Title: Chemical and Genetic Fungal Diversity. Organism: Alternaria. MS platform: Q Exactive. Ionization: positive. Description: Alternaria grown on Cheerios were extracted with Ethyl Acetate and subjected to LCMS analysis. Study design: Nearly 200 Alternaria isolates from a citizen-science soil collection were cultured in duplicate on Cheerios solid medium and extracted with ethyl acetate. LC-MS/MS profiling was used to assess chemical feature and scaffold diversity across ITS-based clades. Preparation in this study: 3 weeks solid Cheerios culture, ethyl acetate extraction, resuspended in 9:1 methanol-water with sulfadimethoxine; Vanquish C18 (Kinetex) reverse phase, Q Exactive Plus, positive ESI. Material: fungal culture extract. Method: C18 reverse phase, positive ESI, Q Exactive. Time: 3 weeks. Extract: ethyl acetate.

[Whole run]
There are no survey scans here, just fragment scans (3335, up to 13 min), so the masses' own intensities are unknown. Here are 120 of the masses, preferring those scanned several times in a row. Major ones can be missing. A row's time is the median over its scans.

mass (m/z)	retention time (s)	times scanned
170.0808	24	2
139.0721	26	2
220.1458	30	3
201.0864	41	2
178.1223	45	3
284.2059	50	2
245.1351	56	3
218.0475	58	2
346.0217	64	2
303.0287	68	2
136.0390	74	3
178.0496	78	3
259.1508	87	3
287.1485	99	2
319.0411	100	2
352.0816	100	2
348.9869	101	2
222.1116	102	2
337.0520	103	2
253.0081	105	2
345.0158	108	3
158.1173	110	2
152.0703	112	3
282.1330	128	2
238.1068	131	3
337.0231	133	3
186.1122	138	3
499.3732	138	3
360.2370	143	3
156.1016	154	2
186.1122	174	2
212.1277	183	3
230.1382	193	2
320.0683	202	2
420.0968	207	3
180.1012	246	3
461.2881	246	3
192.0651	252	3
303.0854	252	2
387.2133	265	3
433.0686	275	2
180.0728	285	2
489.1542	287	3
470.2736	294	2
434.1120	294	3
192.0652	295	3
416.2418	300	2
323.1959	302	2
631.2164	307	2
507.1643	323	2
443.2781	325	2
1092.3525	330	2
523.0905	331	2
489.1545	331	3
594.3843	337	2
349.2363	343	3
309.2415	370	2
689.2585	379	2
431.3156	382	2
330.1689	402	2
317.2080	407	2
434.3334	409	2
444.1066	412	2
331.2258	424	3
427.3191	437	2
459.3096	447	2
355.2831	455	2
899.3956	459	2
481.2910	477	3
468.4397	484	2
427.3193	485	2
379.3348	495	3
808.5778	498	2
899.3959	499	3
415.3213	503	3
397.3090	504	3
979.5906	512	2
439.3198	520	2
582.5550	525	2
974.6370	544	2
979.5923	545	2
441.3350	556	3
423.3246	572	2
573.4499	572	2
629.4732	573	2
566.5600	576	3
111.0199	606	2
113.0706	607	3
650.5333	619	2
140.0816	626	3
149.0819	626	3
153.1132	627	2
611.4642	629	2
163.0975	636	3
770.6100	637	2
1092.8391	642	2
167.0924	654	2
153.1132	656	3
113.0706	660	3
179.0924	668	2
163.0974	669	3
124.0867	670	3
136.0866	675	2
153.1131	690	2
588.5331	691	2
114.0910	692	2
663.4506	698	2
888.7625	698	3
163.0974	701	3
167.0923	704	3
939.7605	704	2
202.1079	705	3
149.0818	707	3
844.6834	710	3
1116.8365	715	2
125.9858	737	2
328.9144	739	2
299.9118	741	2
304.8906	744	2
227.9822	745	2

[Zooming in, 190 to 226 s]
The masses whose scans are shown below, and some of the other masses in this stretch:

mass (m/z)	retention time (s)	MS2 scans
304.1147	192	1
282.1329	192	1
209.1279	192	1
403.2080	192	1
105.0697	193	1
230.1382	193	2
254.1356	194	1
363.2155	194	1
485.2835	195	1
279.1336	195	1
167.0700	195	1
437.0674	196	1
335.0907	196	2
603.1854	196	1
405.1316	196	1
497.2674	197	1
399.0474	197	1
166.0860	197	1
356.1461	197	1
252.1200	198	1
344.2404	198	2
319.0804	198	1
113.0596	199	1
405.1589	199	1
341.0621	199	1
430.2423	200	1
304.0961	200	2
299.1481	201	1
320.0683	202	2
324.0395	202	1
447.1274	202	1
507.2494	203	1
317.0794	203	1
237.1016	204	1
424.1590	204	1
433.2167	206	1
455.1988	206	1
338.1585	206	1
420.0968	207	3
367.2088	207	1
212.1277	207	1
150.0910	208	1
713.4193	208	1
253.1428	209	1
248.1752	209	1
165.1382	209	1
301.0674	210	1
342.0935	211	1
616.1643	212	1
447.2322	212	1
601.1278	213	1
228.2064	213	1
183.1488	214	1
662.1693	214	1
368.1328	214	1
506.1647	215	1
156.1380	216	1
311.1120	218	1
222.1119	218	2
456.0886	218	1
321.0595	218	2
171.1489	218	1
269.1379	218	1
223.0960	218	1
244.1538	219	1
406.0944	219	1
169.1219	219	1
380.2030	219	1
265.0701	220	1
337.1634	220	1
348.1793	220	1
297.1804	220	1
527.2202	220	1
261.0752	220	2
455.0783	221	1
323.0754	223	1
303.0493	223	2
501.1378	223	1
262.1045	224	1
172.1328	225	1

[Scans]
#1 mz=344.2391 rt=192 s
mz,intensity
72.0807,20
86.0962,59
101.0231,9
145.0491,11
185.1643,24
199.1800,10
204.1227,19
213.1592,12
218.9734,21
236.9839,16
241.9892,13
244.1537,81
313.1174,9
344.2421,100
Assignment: Fragments with one fitting formula: 101.0231 C4H5O3+, 86.0962 C5H12N+, 72.0807 C4H10N+. Possible markers: 86.0962 (leucine or isoleucine immonium). No confident formula. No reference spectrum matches.

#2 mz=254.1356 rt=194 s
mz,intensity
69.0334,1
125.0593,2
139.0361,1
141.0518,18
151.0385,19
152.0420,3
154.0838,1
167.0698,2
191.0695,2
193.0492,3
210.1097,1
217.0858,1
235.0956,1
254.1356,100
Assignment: Likely formula C11H21NO4 ([M+Na]+, ion C11H21NNaO4+).

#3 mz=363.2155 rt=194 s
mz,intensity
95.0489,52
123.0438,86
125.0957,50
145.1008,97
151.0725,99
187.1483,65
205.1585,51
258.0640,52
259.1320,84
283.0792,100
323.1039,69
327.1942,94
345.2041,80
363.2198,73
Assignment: Losses from the precursor: H2O to 345.2041, 2 H2O to 327.1942. Fragments with one fitting formula: 145.1008 C11H13+, 125.0957 C8H13O+, 123.0438 C7H7O2+, 95.0489 C6H7O+. No confident formula. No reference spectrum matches.

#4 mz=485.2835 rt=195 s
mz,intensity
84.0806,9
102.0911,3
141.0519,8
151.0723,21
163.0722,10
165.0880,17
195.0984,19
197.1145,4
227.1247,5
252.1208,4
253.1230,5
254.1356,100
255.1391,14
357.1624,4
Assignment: Appears at about the same time as scan 2, and the two masses fit one molecule, C11H21NO4, as [M+Na]+ there and [2M+Na]+ here. So this ion is probably C22H42N2NaO8+.
Assigned peaks:
84.0806 C5H10N+
141.0519 C5H10NaO3+
151.0723 C7H12NaO2+
163.0722 C8H12NaO2+
165.0880 C8H14NaO2+
195.0984 C9H16NaO3+
227.1247 C10H20NaO4+
254.1356 C11H21NNaO4+

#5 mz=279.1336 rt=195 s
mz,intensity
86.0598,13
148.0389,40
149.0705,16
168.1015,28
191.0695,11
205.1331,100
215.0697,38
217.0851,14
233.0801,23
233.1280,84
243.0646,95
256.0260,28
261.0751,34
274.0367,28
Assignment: Ion formula probably C14H19N2O4+. (p = 0.69).
Assigned peaks:
86.0598 C4H8NO+
148.0389 C8H6NO2+
149.0705 C8H9N2O+
168.1015 C9H14NO2+
191.0695 C11H11O3+
205.1331 C12H17N2O+
215.0697 C13H11O3+
217.0851 C13H13O3+
233.0801 C13H13O4+
233.1280 C13H17N2O2+

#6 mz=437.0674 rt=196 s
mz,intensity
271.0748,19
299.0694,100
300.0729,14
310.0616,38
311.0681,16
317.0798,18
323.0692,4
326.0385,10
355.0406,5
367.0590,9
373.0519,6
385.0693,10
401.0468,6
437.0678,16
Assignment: Candidate ion formulas, none certain: C15H21N2O9S2+, score 0.38. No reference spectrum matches.

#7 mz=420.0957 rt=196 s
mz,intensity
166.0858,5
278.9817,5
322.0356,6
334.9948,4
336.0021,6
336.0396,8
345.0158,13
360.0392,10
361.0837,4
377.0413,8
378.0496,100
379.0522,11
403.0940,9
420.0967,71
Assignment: Probably not a sample metabolite as such: iron adduct ion, FeC18H24N2O6+. (p = 0.83)

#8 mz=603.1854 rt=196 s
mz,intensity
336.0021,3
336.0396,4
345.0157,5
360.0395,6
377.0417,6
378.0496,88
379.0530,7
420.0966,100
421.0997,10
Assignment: Candidate ion formulas, none certain: C31H33ClN2NaO7+, score 0.11. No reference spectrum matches.

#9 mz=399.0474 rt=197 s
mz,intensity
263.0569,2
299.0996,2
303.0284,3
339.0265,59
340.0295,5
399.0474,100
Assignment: Likely formula C15H18Cl2N2O5 ([M+Na]+, ion C15H18Cl2N2NaO5+). This ion alone may not settle the call. (p = 0.73).
Assigned peaks:
303.0284 C12H13Cl2N2O3+
339.0265 C13H14Cl2N2NaO3+
399.0474 C15H18Cl2N2NaO5+ (precursor)

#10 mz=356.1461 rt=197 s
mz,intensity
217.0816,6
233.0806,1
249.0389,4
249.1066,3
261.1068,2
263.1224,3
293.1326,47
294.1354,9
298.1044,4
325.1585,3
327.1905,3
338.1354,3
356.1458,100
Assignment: Ion formula C18H23NNaO5+; adduct and structure open. This ion alone may not settle the call.

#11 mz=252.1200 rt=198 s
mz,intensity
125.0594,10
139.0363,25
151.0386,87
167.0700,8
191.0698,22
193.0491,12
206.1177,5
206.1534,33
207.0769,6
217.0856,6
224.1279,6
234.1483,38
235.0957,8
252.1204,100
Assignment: Ion formula probably C11H19NNaO4+. A better scan would help confirm this. (p = 0.75).
Assigned peaks:
125.0594 C7H9O2+
139.0363 C5H8NaO3+
151.0386 C8H7O3+
167.0700 C9H11O3+
252.1204 C11H19NNaO4+ (precursor)

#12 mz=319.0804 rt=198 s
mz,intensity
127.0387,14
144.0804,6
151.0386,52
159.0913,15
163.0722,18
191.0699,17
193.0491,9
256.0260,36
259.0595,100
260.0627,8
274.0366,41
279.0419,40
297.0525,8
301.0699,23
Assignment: [M+H]+ of C16H14O7, probably SEK-4b, Cc1cc(O)cc2c1C(=O)CC(O)(Cc1cc(O)cc(=O)o1)O2. (p = 0.84).
Possible structures for C16H14O7 [M+H]+ (probability):
SEK-4b, Cc1cc(O)cc2c1C(=O)CC(O)(Cc1cc(O)cc(=O)o1)O2 (0.84)
CC1(O)CC(=O)c2c(Cc3cc(O)cc(=O)o3)cc(O)cc2O1 (0.03)
none of these (0.13)
Assigned peaks:
127.0387 C6H7O3+ (piece *Cc1cc(O)cc(=O)o1)
151.0386 C8H7O3+
191.0699 C11H11O3+
193.0491 C10H9O4+ (piece *C1(O)CC(=O)c2c(C)cc(O)cc2O1)
259.0595 C14H11O5+
301.0699 C16H13O6+

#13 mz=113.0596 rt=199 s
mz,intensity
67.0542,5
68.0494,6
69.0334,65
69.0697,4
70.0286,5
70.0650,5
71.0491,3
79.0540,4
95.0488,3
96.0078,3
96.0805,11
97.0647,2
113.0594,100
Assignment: Tentatively (Hydroxyethyl)methacrylate, C=C(C)C(=O)OCCO (C6H10O3, [M+H-H2O]+). (p = 0.67).
Possible structures for C6H10O3 [M+H-H2O]+ (probability):
(Hydroxyethyl)methacrylate, C=C(C)C(=O)OCCO (0.67)
none of these (0.33)
Assigned peaks:
67.0542 C5H7+
69.0334 C4H5O+
69.0697 C5H9+
71.0491 C4H7O+
95.0488 C6H7O+
113.0594 C6H9O2+ (precursor)

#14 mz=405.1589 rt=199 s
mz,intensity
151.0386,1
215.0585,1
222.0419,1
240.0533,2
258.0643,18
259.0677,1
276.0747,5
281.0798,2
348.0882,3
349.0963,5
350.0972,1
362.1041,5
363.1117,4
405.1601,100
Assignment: Losses from the precursor: C3H6 to 363.1117, C4H8 to 349.0963. No confident formula. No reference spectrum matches.

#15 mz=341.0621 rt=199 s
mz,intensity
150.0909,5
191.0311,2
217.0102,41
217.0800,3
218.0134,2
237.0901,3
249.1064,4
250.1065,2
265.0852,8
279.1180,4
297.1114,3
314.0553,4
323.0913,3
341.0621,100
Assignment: Comes out with scan 12, and together they fit one molecule, C16H14O7, as [M+H]+ there and [M+Na]+ here. [M+Na]+ of C16H14O7, probably SEK-4b, Cc1cc(O)cc2c1C(=O)CC(O)(Cc1cc(O)cc(=O)o1)O2. (p = 0.75).
Possible structures for C16H14O7 [M+Na]+ (probability):
SEK-4b, Cc1cc(O)cc2c1C(=O)CC(O)(Cc1cc(O)cc(=O)o1)O2 (0.75)
none of these (0.25)
Assigned peaks:
191.0311 C8H8NaO4+
217.0102 C9H6NaO5+
341.0621 C16H14NaO7+ (precursor)

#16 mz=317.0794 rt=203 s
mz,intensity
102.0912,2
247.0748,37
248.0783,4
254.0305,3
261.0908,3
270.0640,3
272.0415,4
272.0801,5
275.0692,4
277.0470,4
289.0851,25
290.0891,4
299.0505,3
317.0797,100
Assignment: Ion formula C20H13O4+; adduct and structure open. (p = 0.94).
Assigned peaks:
247.0748 C17H11O2+
261.0908 C18H13O2+
275.0692 C18H11O3+
289.0851 C19H13O3+
317.0797 C20H13O4+ (precursor)

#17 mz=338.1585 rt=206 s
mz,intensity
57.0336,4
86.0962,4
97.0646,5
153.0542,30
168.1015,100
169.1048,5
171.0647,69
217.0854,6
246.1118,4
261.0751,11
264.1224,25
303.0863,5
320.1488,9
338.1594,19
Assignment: Formula only (level 4): C17H23NO6, [M+H]+.
Assigned peaks:
86.0962 C5H12N+
97.0646 C6H9O+
153.0542 C8H9O3+
168.1015 C9H14NO2+
171.0647 C8H11O4+
217.0854 C13H13O3+
246.1118 C14H16NO3+
261.0751 C14H13O5+
264.1224 C14H18NO4+
320.1488 C17H22NO5+
338.1594 C17H24NO6+ (precursor)

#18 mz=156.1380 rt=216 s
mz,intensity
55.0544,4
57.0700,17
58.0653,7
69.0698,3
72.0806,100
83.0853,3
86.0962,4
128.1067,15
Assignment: Ion formula C9H18NO+; adduct and structure open. (p = 1.00).
Assigned peaks:
55.0544 C4H7+
57.0700 C4H9+
58.0653 C3H8N+
72.0806 C4H10N+
128.1067 C7H14NO+

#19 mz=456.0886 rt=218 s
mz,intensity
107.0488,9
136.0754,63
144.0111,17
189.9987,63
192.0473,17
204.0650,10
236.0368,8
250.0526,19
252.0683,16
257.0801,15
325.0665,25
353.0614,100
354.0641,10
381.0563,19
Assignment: Likely formula C18H21N3O7S2 ([M+H]+, ion C18H22N3O7S2+). (p = 0.95). Class: Carboxylic acids and derivatives.
Assigned peaks:
107.0488 C7H7O+
136.0754 C8H10NO+
144.0111 C5H6NO2S+
192.0473 C10H10NOS+
204.0650 C11H10NO3+
236.0368 C11H10NO3S+
250.0526 C12H12NO3S+
252.0683 C12H14NO3S+
325.0665 C14H17N2O3S2+
353.0614 C15H17N2O4S2+
381.0563 C16H17N2O5S2+

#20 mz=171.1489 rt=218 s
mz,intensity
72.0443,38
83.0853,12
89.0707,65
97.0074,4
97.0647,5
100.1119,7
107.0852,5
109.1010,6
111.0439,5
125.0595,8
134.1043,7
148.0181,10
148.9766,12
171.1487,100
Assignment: Likely formula C9H18N2O ([M+H]+, ion C9H19N2O+). (p = 0.95).
Assigned peaks:
72.0443 C3H6NO+
83.0853 C6H11+
89.0707 C3H9N2O+
97.0647 C6H9O+
100.1119 C6H14N+
107.0852 C8H11+
109.1010 C8H13+
171.1487 C9H19N2O+ (precursor)

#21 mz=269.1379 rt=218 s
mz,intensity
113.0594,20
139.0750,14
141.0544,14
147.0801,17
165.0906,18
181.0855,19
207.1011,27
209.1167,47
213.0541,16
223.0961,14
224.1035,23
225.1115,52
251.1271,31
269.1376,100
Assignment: Ion formula C14H21O5+; adduct and structure open. (p = 1.00).
Assigned peaks:
113.0594 C6H9O2+
139.0750 C8H11O2+
141.0544 C7H9O3+
147.0801 C10H11O+
165.0906 C10H13O2+
181.0855 C10H13O3+
207.1011 C12H15O3+
209.1167 C12H17O3+
223.0961 C12H15O4+
224.1035 C12H16O4+•
225.1115 C12H17O4+
251.1271 C14H19O4+
269.1376 C14H21O5+ (precursor)

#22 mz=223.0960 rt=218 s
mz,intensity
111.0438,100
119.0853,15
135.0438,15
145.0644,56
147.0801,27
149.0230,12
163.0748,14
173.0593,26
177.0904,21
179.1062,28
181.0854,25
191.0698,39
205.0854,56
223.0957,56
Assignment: Ion formula C12H15O4+; adduct and structure open. (p = 1.00).
Assigned peaks:
111.0438 C6H7O2+
119.0853 C9H11+
135.0438 C8H7O2+
145.0644 C10H9O+
147.0801 C10H11O+
149.0230 C8H5O3+
163.0748 C10H11O2+
173.0593 C11H9O2+
177.0904 C11H13O2+
179.1062 C11H15O2+
181.0854 C10H13O3+
191.0698 C11H11O3+
205.0854 C12H13O3+
223.0957 C12H15O4+ (precursor)

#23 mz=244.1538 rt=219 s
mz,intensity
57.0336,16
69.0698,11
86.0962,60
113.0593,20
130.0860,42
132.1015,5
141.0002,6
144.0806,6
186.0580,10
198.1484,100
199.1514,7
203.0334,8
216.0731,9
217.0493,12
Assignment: Ion formula C12H22NO4+; adduct and structure open. (p = 0.99). Class: Carboxylic acids and derivatives.
Assigned peaks:
57.0336 C3H5O+
69.0698 C5H9+
86.0962 C5H12N+
113.0593 C6H9O2+
130.0860 C6H12NO2+
132.1015 C6H14NO2+
144.0806 C10H10N+
198.1484 C11H20NO2+

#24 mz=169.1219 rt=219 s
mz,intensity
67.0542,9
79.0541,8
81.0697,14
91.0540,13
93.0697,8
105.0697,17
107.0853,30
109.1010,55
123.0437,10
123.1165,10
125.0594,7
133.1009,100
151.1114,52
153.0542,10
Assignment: Ion formula C10H17O2+; adduct and structure open. (p = 1.00). Class: Lactones.
Assigned peaks:
67.0542 C5H7+
79.0541 C6H7+
81.0697 C6H9+
91.0540 C7H7+
93.0697 C7H9+
105.0697 C8H9+
107.0853 C8H11+
109.1010 C8H13+
123.1165 C9H15+
125.0594 C7H9O2+
133.1009 C10H13+
151.1114 C10H15O+

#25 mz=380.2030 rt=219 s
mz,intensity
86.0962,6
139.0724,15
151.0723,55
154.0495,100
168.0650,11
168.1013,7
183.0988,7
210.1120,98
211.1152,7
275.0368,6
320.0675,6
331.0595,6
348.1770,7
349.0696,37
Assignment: Fragments with one fitting formula: 168.0650 C8H10NO3+, 154.0495 C7H8NO3+, 86.0962 C5H12N+. No confident formula. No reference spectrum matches.

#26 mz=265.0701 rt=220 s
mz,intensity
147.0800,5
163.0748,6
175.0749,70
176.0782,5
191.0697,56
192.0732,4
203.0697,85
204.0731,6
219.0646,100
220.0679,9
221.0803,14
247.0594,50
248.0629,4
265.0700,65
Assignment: Likely formula C13H12O6 ([M+H]+, ion C13H13O6+). (p = 0.95).
Possible structures for C13H12O6 [M+H]+ (probability):
COc1cc(O)c2c(c1)C1OC(=O)CC1(C)OC2=O (0.26)
none of these (0.74)
Assigned peaks:
147.0800 C10H11O+
163.0748 C10H11O2+
175.0749 C11H11O2+
191.0697 C11H11O3+
203.0697 C12H11O3+
219.0646 C12H11O4+
221.0803 C12H13O4+
247.0594 C13H11O5+
265.0700 C13H13O6+ (precursor)

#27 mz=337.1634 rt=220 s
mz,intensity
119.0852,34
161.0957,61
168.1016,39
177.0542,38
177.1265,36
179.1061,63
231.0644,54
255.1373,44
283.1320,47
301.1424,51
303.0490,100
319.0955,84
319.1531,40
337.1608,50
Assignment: Likely formula C18H24O6 ([M+H]+, ion C18H25O6+). (p = 0.76).
Assigned peaks:
119.0852 C9H11+
161.0957 C11H13O+
177.0542 C10H9O3+
177.1265 C12H17O+
179.1061 C11H15O2+
255.1373 C17H19O2+
283.1320 C18H19O3+
301.1424 C18H21O4+
319.1531 C18H23O5+
337.1608 C18H25O6+ (precursor)

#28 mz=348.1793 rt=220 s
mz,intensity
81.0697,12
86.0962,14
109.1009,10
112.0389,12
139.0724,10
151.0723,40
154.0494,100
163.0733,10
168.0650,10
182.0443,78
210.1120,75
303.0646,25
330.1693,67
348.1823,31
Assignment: Ion formula probably C19H26NO5+. (p = 0.74).
Assigned peaks:
81.0697 C6H9+
86.0962 C5H12N+
109.1009 C8H13+
112.0389 C5H6NO2+
154.0494 C7H8NO3+
168.0650 C8H10NO3+
182.0443 C8H8NO4+
210.1120 C11H16NO3+
330.1693 C19H24NO4+
348.1823 C19H26NO5+ (precursor)

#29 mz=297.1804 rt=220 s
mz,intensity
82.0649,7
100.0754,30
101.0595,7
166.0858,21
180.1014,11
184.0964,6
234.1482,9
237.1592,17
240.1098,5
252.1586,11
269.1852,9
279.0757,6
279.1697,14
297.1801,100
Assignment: Ion formula probably C15H25N2O4+. The call may need more than this one scan. (p = 0.55).
Assigned peaks:
82.0649 C5H8N+
100.0754 C5H10NO+
101.0595 C5H9O2+
166.0858 C9H12NO2+
180.1014 C10H14NO2+
184.0964 C9H14NO3+
234.1482 C14H20NO2+
237.1592 C13H21N2O2+
240.1098 C11H16N2O4+•
252.1586 C14H22NO3+
269.1852 C14H25N2O3+
279.1697 C15H23N2O3+
297.1801 C15H25N2O4+ (precursor)

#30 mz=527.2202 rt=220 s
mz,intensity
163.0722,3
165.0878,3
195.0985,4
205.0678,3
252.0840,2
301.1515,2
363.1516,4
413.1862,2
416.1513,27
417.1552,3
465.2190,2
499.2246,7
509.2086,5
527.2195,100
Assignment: Ion formula probably C22H36N2NaO11+. (p = 0.51).
Assigned peaks:
163.0722 C8H12NaO2+
165.0878 C8H14NaO2+
195.0985 C9H16NaO3+
205.0678 C6H14NaO6+
252.0840 C10H15NNaO5+
301.1515 C15H22N2NaO3+
363.1516 C16H24N2NaO6+
416.1513 C16H27NNaO10+
465.2190 C21H34N2NaO8+
499.2246 C21H36N2NaO10+
509.2086 C22H34N2NaO10+
527.2195 C22H36N2NaO11+ (precursor)

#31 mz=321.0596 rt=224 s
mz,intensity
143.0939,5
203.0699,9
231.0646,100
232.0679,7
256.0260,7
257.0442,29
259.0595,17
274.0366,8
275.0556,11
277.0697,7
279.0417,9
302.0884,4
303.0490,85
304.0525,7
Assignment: Ion formula C15H13O8+; adduct and structure open. (p = 1.00). Class: Benzene and substituted derivatives.
Assigned peaks:
203.0699 C12H11O3+
231.0646 C13H11O4+
257.0442 C14H9O5+
259.0595 C14H11O5+
277.0697 C14H13O6+
303.0490 C15H11O7+

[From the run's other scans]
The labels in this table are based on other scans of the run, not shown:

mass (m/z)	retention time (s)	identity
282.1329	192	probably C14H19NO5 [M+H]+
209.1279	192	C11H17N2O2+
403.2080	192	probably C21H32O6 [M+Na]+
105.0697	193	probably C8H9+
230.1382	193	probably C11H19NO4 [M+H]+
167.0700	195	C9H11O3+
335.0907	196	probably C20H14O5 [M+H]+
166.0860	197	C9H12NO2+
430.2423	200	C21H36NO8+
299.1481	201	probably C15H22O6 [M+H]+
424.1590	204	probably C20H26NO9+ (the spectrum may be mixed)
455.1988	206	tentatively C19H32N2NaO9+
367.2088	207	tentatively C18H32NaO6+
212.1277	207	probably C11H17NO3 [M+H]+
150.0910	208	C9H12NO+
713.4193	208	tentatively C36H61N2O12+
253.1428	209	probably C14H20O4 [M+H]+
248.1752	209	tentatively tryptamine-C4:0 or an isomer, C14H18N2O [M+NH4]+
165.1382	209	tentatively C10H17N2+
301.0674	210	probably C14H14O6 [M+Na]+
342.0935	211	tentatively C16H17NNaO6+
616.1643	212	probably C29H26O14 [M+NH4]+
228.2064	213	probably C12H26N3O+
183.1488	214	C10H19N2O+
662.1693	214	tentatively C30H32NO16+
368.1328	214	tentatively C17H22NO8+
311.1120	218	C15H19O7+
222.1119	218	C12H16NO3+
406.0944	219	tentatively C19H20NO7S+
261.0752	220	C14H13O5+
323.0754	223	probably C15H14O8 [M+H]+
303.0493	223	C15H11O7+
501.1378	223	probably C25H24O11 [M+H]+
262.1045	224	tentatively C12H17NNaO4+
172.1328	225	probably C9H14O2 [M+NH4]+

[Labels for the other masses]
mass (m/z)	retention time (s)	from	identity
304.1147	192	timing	probably [M+Na]+ of the molecule that gives 282.1329 (C14H19NO5)
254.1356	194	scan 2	probably C11H21NO4 [M+Na]+
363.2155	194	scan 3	unknown
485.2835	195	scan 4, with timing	probably [2M+Na]+ of the molecule that gives 254.1356 (C11H21NO4)
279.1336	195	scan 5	tentatively C14H19N2O4+
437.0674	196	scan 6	unknown
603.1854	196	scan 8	unknown
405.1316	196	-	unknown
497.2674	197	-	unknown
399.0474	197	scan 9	probably C15H18Cl2N2O5 [M+Na]+
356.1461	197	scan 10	probably C18H23NNaO5+
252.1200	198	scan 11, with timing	probably [M+Na]+ of the molecule that gives 230.1382 (C11H19NO4)
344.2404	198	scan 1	unknown
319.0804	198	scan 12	likely SEK-4b, C16H14O7 [M+H]+
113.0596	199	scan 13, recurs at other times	tentatively (Hydroxyethyl)methacrylate, C6H10O3 [M+H-H2O]+, usually a lab contaminant (perhaps background, or a peak's tail)
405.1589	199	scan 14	unknown
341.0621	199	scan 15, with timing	probably [M+Na]+ of the molecule that gives 319.0804 (likely SEK-4b)
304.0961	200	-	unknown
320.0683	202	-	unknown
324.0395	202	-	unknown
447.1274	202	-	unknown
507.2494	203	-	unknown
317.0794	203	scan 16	C20H13O4+
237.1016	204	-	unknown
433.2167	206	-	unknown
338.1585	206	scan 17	probably C17H23NO6 [M+H]+
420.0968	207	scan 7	probably an iron adduct ion
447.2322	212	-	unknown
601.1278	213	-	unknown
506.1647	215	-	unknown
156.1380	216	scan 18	C9H18NO+
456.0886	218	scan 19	probably C18H21N3O7S2 [M+H]+
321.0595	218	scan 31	C15H13O8+
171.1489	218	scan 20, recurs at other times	probably C9H18N2O [M+H]+ (perhaps background, or a peak's tail)
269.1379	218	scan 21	C14H21O5+
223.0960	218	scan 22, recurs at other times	C12H15O4+ (perhaps background, or a peak's tail)
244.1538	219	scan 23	C12H22NO4+
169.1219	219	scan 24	C10H17O2+
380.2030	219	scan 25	unknown
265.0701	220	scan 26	probably C13H12O6 [M+H]+
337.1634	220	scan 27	probably C18H24O6 [M+H]+
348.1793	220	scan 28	tentatively C19H26NO5+
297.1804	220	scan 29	tentatively C15H25N2O4+
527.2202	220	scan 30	tentatively C22H36N2NaO11+
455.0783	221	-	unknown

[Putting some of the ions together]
- At 192 s, 2 masses probably come from one molecule, C14H19NO5: 282.1329 [M+H]+ and 304.1147 [M+Na]+.
- At 193 s, 2 masses probably come from one molecule, C11H19NO4: 230.1382 [M+H]+ and 252.1200 [M+Na]+.
- At 194 s, 2 masses probably come from one molecule, C11H21NO4: 254.1356 [M+Na]+ and 485.2835 [2M+Na]+.
- At 198 s, 2 masses probably come from one molecule, likely SEK-4b (C16H14O7): 319.0804 [M+H]+ and 341.0621 [M+Na]+.